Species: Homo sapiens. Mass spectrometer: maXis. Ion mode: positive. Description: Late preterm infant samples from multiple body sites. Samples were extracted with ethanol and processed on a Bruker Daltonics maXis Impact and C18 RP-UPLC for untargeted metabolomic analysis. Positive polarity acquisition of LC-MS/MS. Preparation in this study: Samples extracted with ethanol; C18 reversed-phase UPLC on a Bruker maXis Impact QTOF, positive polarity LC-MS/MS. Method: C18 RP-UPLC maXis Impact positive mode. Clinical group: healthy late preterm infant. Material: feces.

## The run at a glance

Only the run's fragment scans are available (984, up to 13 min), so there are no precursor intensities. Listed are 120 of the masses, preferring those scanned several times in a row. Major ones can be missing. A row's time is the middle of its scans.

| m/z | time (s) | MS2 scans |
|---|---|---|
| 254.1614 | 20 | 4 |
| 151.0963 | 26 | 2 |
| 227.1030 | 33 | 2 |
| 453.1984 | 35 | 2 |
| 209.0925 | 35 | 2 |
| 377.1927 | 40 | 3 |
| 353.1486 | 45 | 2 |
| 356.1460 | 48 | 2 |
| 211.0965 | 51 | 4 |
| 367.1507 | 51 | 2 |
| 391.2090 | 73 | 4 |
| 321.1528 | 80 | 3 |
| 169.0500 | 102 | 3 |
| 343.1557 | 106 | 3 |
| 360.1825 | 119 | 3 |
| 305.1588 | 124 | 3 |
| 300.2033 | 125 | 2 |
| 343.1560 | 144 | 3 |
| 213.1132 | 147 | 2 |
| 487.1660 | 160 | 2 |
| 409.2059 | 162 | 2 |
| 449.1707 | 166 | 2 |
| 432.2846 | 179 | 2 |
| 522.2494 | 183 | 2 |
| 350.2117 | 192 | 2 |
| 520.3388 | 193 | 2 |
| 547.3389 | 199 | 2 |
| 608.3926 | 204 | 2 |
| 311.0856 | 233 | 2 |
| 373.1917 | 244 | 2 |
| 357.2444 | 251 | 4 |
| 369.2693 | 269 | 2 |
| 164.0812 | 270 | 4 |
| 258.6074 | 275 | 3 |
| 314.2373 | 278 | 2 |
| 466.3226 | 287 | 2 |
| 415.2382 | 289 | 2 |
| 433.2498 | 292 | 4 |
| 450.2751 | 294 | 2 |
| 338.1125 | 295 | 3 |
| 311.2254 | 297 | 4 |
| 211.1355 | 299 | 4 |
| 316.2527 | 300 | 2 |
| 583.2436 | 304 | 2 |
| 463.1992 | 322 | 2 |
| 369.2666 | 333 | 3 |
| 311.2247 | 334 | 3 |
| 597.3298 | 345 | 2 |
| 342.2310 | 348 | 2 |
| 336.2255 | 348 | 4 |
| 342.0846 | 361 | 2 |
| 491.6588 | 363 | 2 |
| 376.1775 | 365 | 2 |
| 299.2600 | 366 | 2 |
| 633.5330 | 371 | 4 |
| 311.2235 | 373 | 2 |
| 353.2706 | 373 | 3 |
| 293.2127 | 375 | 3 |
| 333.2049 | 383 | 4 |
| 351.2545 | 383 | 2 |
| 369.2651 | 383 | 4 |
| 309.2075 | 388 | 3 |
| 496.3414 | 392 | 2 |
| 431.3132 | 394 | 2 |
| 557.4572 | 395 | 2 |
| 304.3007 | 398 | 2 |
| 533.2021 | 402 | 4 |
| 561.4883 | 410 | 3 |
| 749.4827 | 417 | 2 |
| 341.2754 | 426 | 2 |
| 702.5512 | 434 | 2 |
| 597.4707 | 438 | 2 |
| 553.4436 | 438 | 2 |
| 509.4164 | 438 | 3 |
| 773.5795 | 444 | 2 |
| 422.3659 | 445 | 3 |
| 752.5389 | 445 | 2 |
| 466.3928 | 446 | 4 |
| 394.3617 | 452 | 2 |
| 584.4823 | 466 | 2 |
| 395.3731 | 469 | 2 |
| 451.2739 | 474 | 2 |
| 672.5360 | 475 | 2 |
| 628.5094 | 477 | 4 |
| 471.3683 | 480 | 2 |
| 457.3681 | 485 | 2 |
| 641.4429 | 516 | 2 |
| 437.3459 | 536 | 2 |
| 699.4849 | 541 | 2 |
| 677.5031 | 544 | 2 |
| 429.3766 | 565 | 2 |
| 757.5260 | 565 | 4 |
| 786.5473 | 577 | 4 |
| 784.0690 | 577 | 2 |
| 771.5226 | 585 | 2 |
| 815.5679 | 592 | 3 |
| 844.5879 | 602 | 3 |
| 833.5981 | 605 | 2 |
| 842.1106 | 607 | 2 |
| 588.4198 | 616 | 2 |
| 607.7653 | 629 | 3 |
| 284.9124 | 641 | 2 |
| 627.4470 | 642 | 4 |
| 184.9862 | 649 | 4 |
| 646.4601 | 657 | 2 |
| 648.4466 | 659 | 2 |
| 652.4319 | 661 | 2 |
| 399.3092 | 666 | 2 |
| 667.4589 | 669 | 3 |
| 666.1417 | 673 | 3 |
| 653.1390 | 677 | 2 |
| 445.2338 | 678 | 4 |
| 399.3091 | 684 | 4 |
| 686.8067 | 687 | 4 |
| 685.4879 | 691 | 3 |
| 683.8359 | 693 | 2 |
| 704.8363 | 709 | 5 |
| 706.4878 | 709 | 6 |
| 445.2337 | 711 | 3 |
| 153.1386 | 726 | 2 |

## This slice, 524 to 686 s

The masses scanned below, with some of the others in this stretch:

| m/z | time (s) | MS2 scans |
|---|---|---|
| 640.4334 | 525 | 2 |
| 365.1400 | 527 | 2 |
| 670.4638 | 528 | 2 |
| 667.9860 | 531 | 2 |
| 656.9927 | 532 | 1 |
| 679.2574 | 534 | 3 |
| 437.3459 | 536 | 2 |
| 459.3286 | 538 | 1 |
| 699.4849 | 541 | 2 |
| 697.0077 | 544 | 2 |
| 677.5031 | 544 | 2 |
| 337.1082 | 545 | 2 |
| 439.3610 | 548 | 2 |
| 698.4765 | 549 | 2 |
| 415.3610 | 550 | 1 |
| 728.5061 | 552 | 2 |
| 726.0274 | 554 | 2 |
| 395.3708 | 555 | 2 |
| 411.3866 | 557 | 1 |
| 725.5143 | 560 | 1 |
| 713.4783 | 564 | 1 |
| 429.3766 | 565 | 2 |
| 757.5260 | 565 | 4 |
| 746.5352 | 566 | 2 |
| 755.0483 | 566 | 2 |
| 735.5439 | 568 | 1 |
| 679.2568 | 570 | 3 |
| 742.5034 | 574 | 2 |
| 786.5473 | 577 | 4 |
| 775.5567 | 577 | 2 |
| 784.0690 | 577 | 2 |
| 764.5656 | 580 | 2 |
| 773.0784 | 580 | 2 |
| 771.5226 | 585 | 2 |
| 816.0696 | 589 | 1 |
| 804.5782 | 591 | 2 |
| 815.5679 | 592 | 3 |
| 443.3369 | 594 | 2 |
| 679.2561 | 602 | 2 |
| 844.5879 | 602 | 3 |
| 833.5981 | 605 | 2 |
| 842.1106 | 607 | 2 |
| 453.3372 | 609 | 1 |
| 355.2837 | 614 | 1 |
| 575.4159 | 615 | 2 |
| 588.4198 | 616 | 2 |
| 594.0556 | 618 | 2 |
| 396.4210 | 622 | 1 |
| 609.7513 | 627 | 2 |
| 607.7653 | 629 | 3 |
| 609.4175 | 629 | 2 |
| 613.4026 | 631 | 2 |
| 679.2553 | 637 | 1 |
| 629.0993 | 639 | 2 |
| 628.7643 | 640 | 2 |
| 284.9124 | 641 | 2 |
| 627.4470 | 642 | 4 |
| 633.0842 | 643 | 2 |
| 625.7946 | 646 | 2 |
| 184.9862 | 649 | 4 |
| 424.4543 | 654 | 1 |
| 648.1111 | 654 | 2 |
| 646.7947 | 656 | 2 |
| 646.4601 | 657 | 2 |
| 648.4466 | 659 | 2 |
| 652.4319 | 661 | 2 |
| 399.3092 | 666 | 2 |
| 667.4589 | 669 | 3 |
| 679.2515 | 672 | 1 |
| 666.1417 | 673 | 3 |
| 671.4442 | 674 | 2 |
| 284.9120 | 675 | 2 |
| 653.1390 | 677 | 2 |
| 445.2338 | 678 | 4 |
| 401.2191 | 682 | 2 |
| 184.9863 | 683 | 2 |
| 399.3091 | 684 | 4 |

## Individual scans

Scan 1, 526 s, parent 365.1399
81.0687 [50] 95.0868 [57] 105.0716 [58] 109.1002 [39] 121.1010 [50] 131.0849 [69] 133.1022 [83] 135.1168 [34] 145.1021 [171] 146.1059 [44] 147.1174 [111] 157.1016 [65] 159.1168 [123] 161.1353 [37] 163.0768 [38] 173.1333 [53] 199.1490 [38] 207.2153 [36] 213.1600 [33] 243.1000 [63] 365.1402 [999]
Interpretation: Ion formula probably C22H21O5+.
Annotated peaks:
  365.1402 C22H21O5+ (precursor)
  243.1000 C15H15O3+
  163.0768 C10H11O2+
  159.1168 C12H15+
  157.1016 C12H13+
  147.1174 C11H15+
  145.1021 C11H13+
  135.1168 C10H15+
  133.1022 C10H13+
  131.0849 C10H11+
  121.1010 C9H13+
  109.1002 C8H13+
  105.0716 C8H9+
  95.0868 C7H11+
  81.0687 C6H9+

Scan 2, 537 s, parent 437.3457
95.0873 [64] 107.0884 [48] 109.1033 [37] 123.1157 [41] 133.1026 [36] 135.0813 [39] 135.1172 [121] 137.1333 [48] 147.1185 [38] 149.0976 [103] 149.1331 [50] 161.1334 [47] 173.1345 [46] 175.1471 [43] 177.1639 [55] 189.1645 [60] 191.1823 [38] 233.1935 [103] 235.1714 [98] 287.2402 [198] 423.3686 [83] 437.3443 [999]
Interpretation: The ion is C30H45O2+. A better scan would help confirm this.
Annotated peaks:
  437.3443 C30H45O2+ (precursor)
  287.2402 C20H31O+
  235.1714 C15H23O2+
  189.1645 C14H21+
  177.1639 C13H21+
  175.1471 C13H19+
  173.1345 C13H17+
  161.1334 C12H17+
  149.1331 C11H17+
  149.0976 C10H13O+
  147.1185 C11H15+
  137.1333 C10H17+
  135.1172 C10H15+
  135.0813 C9H11O+
  133.1026 C10H13+
  123.1157 C9H15+
  95.0873 C7H11+
Structure candidates for C30H44O2 [M+H]+, most likely first:
  CC1CCC2(C)CCC3(C)C(=CC(=O)C4C5(C)C=CC(=O)C(C)(C)C5CCC43C)C2C1C (in silico), p=0.08
  CC1(C)CCC2(C)CCC3(C)C(=CC(=O)C4C5(C)C=CC(=O)C(C)(C)C5CCC43C)C2C1 (in silico), p=0.05
  none of these, p=0.87

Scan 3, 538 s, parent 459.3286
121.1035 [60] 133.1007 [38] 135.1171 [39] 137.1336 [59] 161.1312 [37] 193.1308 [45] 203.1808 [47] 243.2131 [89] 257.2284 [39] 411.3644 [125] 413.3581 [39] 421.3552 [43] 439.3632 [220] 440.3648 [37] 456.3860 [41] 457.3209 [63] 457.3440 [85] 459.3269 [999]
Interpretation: Ion formula probably C30H44NaO2+. This ion alone may not settle the call.

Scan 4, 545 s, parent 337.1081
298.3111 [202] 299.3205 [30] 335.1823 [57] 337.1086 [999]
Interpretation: Ion formula probably C18H18NaO5+. A better scan would help confirm this.

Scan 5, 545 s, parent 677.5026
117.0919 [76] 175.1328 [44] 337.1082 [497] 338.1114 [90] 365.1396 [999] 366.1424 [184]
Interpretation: Ion formula probably C37H70N2NaO7+. A better scan would help confirm this.

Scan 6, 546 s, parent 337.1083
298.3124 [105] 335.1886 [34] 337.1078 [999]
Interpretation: Ion formula probably C18H18NaO5+. A better scan would help confirm this.

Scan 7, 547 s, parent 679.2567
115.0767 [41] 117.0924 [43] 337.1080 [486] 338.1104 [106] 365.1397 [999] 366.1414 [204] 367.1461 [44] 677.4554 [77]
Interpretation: Tentative formulas, best first: C40H39O10+ 0.15.

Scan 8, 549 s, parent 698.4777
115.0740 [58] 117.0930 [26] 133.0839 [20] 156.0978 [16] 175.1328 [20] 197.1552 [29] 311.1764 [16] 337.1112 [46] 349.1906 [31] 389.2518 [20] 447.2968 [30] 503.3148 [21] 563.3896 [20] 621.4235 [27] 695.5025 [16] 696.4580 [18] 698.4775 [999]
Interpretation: Ion formula probably C38H69NO8P+. A better scan would help confirm this.
Annotated peaks:
  698.4775 C38H69NO8P+ (precursor)
  503.3148 C26H48O7P+
  349.1906 C20H30O3P+
  197.1552 C12H21O2+
  175.1328 C9H19O3+
  117.0930 C6H13O2+
  115.0740 C6H11O2+

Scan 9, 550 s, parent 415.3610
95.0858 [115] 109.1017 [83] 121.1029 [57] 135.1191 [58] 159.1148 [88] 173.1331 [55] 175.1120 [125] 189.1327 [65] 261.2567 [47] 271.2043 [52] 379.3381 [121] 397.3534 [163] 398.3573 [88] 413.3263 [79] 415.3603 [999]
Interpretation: Likely formula C28H46O2 ([M+H]+, ion C28H47O2+). Class: Steroids and steroid derivatives.
Annotated peaks:
  415.3603 C28H47O2+ (precursor)
  379.3381 C28H43+ (2 H2O lost)
  271.2043 C19H27O+
  261.2567 C19H33+
  175.1120 C12H15O+
  173.1331 C13H17+
  121.1029 C9H13+
  109.1017 C8H13+
  95.0858 C7H11+
Structure candidates for C28H46O2 [M+H]+, most likely first:
  CC(C)C(C)CCC(C)C1CCC2C3C(C=O)=C4CC(O)CCC4(C)C3CCC12C, p=0.08
  7-Ketocampesterol, CC(C)C(C)CCC(C)C1CCC2C3C(=O)C=C4CC(O)CCC4(C)C3CCC12C, p=0.06
  CC(C)CCCC(C)C1CCC2C3C(O)C=C4CC(=O)C(C)CC4(C)C3CCC12C, p=0.03
  none of these, p=0.83

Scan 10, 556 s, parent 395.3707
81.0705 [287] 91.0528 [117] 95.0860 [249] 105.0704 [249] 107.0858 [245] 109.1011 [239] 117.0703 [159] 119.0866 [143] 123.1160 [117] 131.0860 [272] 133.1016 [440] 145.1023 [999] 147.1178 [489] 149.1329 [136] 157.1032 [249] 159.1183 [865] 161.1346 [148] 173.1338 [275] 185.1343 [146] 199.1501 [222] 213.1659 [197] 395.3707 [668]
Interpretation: Likely formula C29H50O2 ([M+H-2H2O]+, ion C29H47+).
Annotated peaks:
  395.3707 C29H47+ (precursor)
  213.1659 C16H21+
  199.1501 C15H19+
  185.1343 C14H17+
  173.1338 C13H17+
  161.1346 C12H17+
  159.1183 C12H15+
  157.1032 C12H13+
  149.1329 C11H17+
  147.1178 C11H15+
  145.1023 C11H13+
  133.1016 C10H13+
  131.0860 C10H11+
  123.1160 C9H15+
  119.0866 C9H11+
  117.0703 C9H9+
  109.1011 C8H13+
  107.0858 C8H11+
  105.0704 C8H9+
  95.0860 C7H11+
  91.0528 C7H7+
  81.0705 C6H9+

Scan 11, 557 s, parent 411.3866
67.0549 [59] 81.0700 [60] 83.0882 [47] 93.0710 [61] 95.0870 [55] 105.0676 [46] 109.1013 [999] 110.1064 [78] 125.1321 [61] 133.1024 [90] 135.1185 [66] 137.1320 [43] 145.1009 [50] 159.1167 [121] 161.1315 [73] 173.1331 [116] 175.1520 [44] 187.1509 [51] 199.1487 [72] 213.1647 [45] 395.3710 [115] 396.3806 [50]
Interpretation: Likely formula C26H50O3 ([M+H]+, ion C26H51O3+). A better scan would help confirm this.
Annotated peaks:
  173.1331 C13H17+
  161.1315 C12H17+
  159.1167 C12H15+
  145.1009 C11H13+
  137.1320 C10H17+
  135.1185 C10H15+
  133.1024 C10H13+
  125.1321 C9H17+
  109.1013 C8H13+
  95.0870 C7H11+
  93.0710 C7H9+
  81.0700 C6H9+
  67.0549 C5H7+

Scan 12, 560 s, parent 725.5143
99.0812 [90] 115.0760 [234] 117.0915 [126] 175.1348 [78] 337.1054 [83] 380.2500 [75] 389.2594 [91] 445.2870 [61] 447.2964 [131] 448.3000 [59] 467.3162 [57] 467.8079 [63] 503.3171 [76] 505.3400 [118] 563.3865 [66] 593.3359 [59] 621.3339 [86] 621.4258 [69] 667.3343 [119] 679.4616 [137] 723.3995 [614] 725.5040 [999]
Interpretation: Ion formula probably C41H74O8P+. This ion alone may not settle the call.

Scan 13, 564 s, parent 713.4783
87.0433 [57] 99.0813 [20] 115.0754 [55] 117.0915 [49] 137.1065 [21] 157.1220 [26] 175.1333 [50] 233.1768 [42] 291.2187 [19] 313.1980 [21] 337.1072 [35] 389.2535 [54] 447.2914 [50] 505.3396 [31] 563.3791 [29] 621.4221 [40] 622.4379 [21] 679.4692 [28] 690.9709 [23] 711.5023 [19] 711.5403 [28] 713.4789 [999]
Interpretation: By mass alone: 87.0433 C4H7O2+.

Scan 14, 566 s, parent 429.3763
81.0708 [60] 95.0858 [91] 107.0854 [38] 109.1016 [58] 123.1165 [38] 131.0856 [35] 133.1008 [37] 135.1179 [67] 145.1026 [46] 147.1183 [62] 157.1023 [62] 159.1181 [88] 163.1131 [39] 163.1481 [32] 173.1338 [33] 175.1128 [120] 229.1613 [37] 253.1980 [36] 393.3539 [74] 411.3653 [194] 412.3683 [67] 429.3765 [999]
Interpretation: [M+H]+ of C29H48O2; a weak lead is CCC(CCC(C)C1CCC2C3C(=O)C=C4CC(O)CCC4(C)C3CCC12C)C(C)C or something close to it.
Annotated peaks:
  429.3765 C29H49O2+ (precursor)
  411.3653 C29H47O+ (H2O lost)
  393.3539 C29H45+ (2 H2O lost)
  229.1613 C16H21O+
  175.1128 C12H15O+
  173.1338 C13H17+
  163.1481 C12H19+
  163.1131 C11H15O+
  159.1181 C12H15+
  157.1023 C12H13+
  147.1183 C11H15+
  145.1026 C11H13+
  135.1179 C10H15+
  133.1008 C10H13+
  131.0856 C10H11+
  123.1165 C9H15+
  109.1016 C8H13+
  107.0854 C8H11+
  95.0858 C7H11+
  81.0708 C6H9+
Structure candidates for C29H48O2 [M+H]+, most likely first:
  CCC(CCC(C)C1CCC2C3C(=O)C=C4CC(O)CCC4(C)C3CCC12C)C(C)C, p=0.24
  6alpha-hydroxystigmast-4-en-3-one, CCC(CCC(C)C1CCC2C3CC(O)C4=CC(=O)CCC4(C)C3CCC12C)C(C)C, p=0.10
  CCC(CCC(C)C1CCC2C3C(C=O)=C4CC(O)CCC4(C)C3CCC12C)C(C)C, p=0.05
  none of these, p=0.61

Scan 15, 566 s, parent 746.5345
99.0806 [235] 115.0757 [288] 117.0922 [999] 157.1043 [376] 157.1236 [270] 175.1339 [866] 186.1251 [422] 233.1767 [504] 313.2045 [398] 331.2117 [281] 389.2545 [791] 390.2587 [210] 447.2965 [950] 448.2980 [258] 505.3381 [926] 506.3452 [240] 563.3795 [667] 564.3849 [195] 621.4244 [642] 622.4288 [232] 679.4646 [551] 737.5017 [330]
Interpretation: Unknown.

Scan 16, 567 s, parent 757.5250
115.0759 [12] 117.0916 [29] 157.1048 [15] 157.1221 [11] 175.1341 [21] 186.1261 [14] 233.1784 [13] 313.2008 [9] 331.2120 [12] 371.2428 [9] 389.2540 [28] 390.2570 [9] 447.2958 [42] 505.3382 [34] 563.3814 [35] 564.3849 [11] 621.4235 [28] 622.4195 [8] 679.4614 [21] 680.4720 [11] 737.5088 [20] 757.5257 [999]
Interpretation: Ion formula probably C42H75N2NaO6P+. This ion alone may not settle the call.
Annotated peaks:
  757.5257 C42H75N2NaO6P+ (precursor)
  157.1221 C9H17O2+
  117.0916 C6H13O2+
  115.0759 C6H11O2+

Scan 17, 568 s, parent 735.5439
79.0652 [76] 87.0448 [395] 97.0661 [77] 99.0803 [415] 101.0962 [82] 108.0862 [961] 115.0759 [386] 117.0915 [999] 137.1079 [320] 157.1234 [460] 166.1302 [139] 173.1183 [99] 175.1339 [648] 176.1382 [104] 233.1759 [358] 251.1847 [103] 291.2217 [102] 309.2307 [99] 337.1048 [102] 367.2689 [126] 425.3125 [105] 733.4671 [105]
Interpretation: Ion formula probably C42H76N2O6P+. A better scan would help confirm this.
Annotated peaks:
  367.2689 C17H40N2O4P+
  175.1339 C9H19O3+
  173.1183 C9H17O3+
  157.1234 C9H17O2+
  117.0915 C6H13O2+
  115.0759 C6H11O2+
  101.0962 C6H13O+
  99.0803 C6H11O+
  97.0661 C6H9O+
  87.0448 C4H7O2+

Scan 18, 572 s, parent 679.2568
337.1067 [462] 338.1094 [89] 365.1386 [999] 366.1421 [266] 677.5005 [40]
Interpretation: Tentative formulas, best first: C40H39O10+ 0.13.

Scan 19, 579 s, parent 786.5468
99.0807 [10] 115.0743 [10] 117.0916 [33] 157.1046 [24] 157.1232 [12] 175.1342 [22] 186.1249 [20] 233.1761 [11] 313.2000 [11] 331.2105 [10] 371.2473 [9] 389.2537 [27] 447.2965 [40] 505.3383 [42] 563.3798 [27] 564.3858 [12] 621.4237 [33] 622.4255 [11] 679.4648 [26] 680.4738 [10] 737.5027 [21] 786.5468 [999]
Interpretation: Ion formula probably C44H78NNaO7P+. This ion alone may not settle the call.

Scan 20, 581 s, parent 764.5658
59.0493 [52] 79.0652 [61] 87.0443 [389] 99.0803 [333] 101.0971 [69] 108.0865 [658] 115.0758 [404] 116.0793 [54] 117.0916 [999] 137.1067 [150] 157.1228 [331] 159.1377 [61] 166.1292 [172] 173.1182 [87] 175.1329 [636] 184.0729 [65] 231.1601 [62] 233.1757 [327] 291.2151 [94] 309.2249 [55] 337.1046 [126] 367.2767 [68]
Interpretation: Ion formula probably C44H79NO7P+. A better scan would help confirm this.
Annotated peaks:
  233.1757 C12H25O4+
  231.1601 C12H23O4+
  184.0729 C5H15NO4P+
  175.1329 C9H19O3+
  173.1182 C9H17O3+
  159.1377 C9H19O2+
  157.1228 C9H17O2+
  117.0916 C6H13O2+
  115.0758 C6H11O2+
  101.0971 C6H13O+
  99.0803 C6H11O+
  87.0443 C4H7O2+
  59.0493 C3H7O+

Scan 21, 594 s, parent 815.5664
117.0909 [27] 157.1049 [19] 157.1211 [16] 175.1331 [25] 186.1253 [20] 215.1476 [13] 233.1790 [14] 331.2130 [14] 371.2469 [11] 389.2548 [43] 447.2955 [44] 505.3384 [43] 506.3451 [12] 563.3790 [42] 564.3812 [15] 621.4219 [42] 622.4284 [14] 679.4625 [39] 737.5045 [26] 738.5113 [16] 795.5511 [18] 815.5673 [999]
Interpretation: Ion formula probably C46H81NaO8P+. This ion alone may not settle the call.
Annotated peaks:
  737.5045 C40H75NaO8P+ (C6H6 lost)
  563.3790 C31H57NaO5P+
  505.3384 C28H51NaO4P+
  175.1331 C9H19O3+
  157.1211 C9H17O2+
  117.0909 C6H13O2+

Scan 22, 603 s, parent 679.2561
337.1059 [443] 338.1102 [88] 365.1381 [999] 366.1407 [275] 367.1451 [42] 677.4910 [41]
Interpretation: Tentative formulas, best first: C40H39O10+ 0.14.

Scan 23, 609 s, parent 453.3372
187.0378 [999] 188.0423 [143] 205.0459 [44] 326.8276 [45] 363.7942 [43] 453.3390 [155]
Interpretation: Ion formula probably C28H46NaO3+.
Structure candidates for C28H46O3 [M+Na]+, most likely first:
  Cc1c(O)cc2c(c1C=O)OC(C)(CCCC(C)CCCC(C)CCCC(C)C)CC2, p=0.11
  Cc1cc(O)c(C=O)c2c1OC(C)(CCCC(C)CCCC(C)CCCC(C)C)CC2, p=0.10
  CC(=O)c1c(O)ccc2c1OC(C)(CCCC(C)CCCC(C)CCCC(C)C)CC2, p=0.06
  CC(=O)c1cc2c(cc1O)OC(C)(CCCC(C)CCCC(C)CCCC(C)C)CC2, p=0.04
  none of these, p=0.69

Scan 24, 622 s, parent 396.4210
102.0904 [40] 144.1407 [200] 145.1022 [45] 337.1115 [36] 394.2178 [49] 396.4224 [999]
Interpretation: Ion formula probably C26H54NO+.

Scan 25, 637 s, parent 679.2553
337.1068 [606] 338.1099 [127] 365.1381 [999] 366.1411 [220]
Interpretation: Tentative formulas, best first: C40H39O10+ 0.15.

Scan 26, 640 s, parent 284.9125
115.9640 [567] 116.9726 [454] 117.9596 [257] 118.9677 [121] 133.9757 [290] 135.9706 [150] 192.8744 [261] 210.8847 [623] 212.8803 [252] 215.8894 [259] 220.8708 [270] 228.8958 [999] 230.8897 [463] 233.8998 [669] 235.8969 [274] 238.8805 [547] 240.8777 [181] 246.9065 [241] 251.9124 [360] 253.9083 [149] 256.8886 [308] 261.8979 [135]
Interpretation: Likely inorganic or metal-containing ion.

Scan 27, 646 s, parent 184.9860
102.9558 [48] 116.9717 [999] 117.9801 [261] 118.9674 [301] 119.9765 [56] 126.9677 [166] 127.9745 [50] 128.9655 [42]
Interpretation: Likely inorganic or metal-containing ion.

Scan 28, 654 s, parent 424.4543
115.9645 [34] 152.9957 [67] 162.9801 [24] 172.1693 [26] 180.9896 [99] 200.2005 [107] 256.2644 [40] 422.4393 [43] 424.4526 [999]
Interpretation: The ion is C28H58NO+. A better scan would help confirm this.

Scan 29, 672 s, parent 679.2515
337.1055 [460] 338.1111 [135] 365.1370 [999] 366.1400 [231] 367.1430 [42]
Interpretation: Tentative formulas, best first: C29H43O18+ 0.11.

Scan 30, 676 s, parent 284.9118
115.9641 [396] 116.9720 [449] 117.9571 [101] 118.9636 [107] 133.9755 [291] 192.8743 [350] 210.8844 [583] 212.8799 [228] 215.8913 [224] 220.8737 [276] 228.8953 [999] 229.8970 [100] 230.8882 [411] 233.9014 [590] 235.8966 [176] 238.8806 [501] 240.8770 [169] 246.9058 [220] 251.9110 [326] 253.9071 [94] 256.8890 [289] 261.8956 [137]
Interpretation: Likely inorganic or metal-containing ion.

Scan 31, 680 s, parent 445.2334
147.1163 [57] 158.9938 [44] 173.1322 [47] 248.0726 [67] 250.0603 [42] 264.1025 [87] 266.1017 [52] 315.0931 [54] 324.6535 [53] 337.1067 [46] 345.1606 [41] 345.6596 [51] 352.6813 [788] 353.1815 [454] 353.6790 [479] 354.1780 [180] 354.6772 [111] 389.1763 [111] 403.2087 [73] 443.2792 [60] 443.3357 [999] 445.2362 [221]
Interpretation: Ion formula probably C20H39NaO7P+. A better scan would help confirm this. Much of the strong signal is not assigned to this ion.

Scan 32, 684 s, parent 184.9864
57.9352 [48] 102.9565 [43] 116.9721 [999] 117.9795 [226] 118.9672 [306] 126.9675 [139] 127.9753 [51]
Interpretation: Likely inorganic or metal-containing ion.

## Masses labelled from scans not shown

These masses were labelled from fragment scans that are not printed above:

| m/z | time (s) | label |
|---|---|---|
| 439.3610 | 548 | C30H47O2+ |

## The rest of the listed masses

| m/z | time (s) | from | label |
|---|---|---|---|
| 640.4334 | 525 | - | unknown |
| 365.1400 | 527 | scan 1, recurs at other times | tentatively C22H21O5+ (perhaps background, or a peak's tail) |
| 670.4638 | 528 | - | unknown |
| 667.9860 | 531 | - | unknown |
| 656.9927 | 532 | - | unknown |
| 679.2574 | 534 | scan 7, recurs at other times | unknown (perhaps background, or a peak's tail) |
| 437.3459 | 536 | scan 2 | probably C30H45O2+ |
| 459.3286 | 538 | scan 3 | tentatively C30H44NaO2+ |
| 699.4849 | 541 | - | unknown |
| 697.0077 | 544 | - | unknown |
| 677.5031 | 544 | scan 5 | tentatively C37H70N2NaO7+ |
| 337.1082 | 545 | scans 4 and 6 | tentatively C18H18NaO5+ |
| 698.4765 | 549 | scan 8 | tentatively C38H69NO8P+ |
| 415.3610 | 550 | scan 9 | probably C28H46O2 [M+H]+ |
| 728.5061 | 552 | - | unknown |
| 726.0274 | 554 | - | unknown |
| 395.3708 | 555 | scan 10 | probably C29H50O2 [M+H-2H2O]+ |
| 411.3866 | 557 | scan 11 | probably C26H50O3 [M+H]+ |
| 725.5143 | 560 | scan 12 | tentatively C41H74O8P+ |
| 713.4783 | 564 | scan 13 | unknown |
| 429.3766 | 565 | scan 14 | tentatively CCC(CCC(C)C1CCC2C3C(=O)C=C4CC(O)CCC4(C)C3CCC12C)C(C)C or an isomer, C29H48O2 [M+H]+ |
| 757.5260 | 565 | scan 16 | tentatively C42H75N2NaO6P+ |
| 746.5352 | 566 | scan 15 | unknown |
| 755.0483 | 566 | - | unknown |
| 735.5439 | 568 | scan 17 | tentatively C42H76N2O6P+ |
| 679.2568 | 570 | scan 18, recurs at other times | unknown (perhaps background, or a peak's tail) |
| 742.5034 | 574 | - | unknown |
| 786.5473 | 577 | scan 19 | tentatively C44H78NNaO7P+ |
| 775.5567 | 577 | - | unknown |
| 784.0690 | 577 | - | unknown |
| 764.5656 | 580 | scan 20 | tentatively C44H79NO7P+ |
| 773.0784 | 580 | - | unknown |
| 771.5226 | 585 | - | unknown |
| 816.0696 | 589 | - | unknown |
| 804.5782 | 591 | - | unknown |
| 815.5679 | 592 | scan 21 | tentatively C46H81NaO8P+ |
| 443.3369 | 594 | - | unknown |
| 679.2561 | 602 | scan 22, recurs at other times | unknown (perhaps background, or a peak's tail) |
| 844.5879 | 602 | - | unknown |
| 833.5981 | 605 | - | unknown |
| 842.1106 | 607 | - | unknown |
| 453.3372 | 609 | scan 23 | tentatively C28H46NaO3+ |
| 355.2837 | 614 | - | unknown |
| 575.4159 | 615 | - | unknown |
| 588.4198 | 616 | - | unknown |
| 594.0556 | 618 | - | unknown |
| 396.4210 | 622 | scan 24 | tentatively C26H54NO+ |
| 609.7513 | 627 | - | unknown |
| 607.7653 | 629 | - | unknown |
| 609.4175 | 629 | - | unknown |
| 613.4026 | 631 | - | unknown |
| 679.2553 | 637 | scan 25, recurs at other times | unknown (perhaps background, or a peak's tail) |
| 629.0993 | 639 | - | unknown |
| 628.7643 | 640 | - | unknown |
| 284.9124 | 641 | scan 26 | probably an inorganic or metal-containing ion |
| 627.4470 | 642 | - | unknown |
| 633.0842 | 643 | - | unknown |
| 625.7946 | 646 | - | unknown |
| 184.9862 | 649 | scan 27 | probably an inorganic or metal-containing ion |
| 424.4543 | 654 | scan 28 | probably C28H58NO+ |
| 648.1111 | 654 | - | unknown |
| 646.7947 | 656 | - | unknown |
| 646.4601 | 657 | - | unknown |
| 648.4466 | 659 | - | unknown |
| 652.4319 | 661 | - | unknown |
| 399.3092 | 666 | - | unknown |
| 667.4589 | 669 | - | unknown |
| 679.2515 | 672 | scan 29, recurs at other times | unknown (perhaps background, or a peak's tail) |
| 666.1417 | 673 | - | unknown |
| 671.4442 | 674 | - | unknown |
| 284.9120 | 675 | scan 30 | probably an inorganic or metal-containing ion |
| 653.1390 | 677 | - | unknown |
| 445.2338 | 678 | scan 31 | tentatively C20H39NaO7P+ (the spectrum may be mixed) |
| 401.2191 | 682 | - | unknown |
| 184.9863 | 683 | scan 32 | probably an inorganic or metal-containing ion |
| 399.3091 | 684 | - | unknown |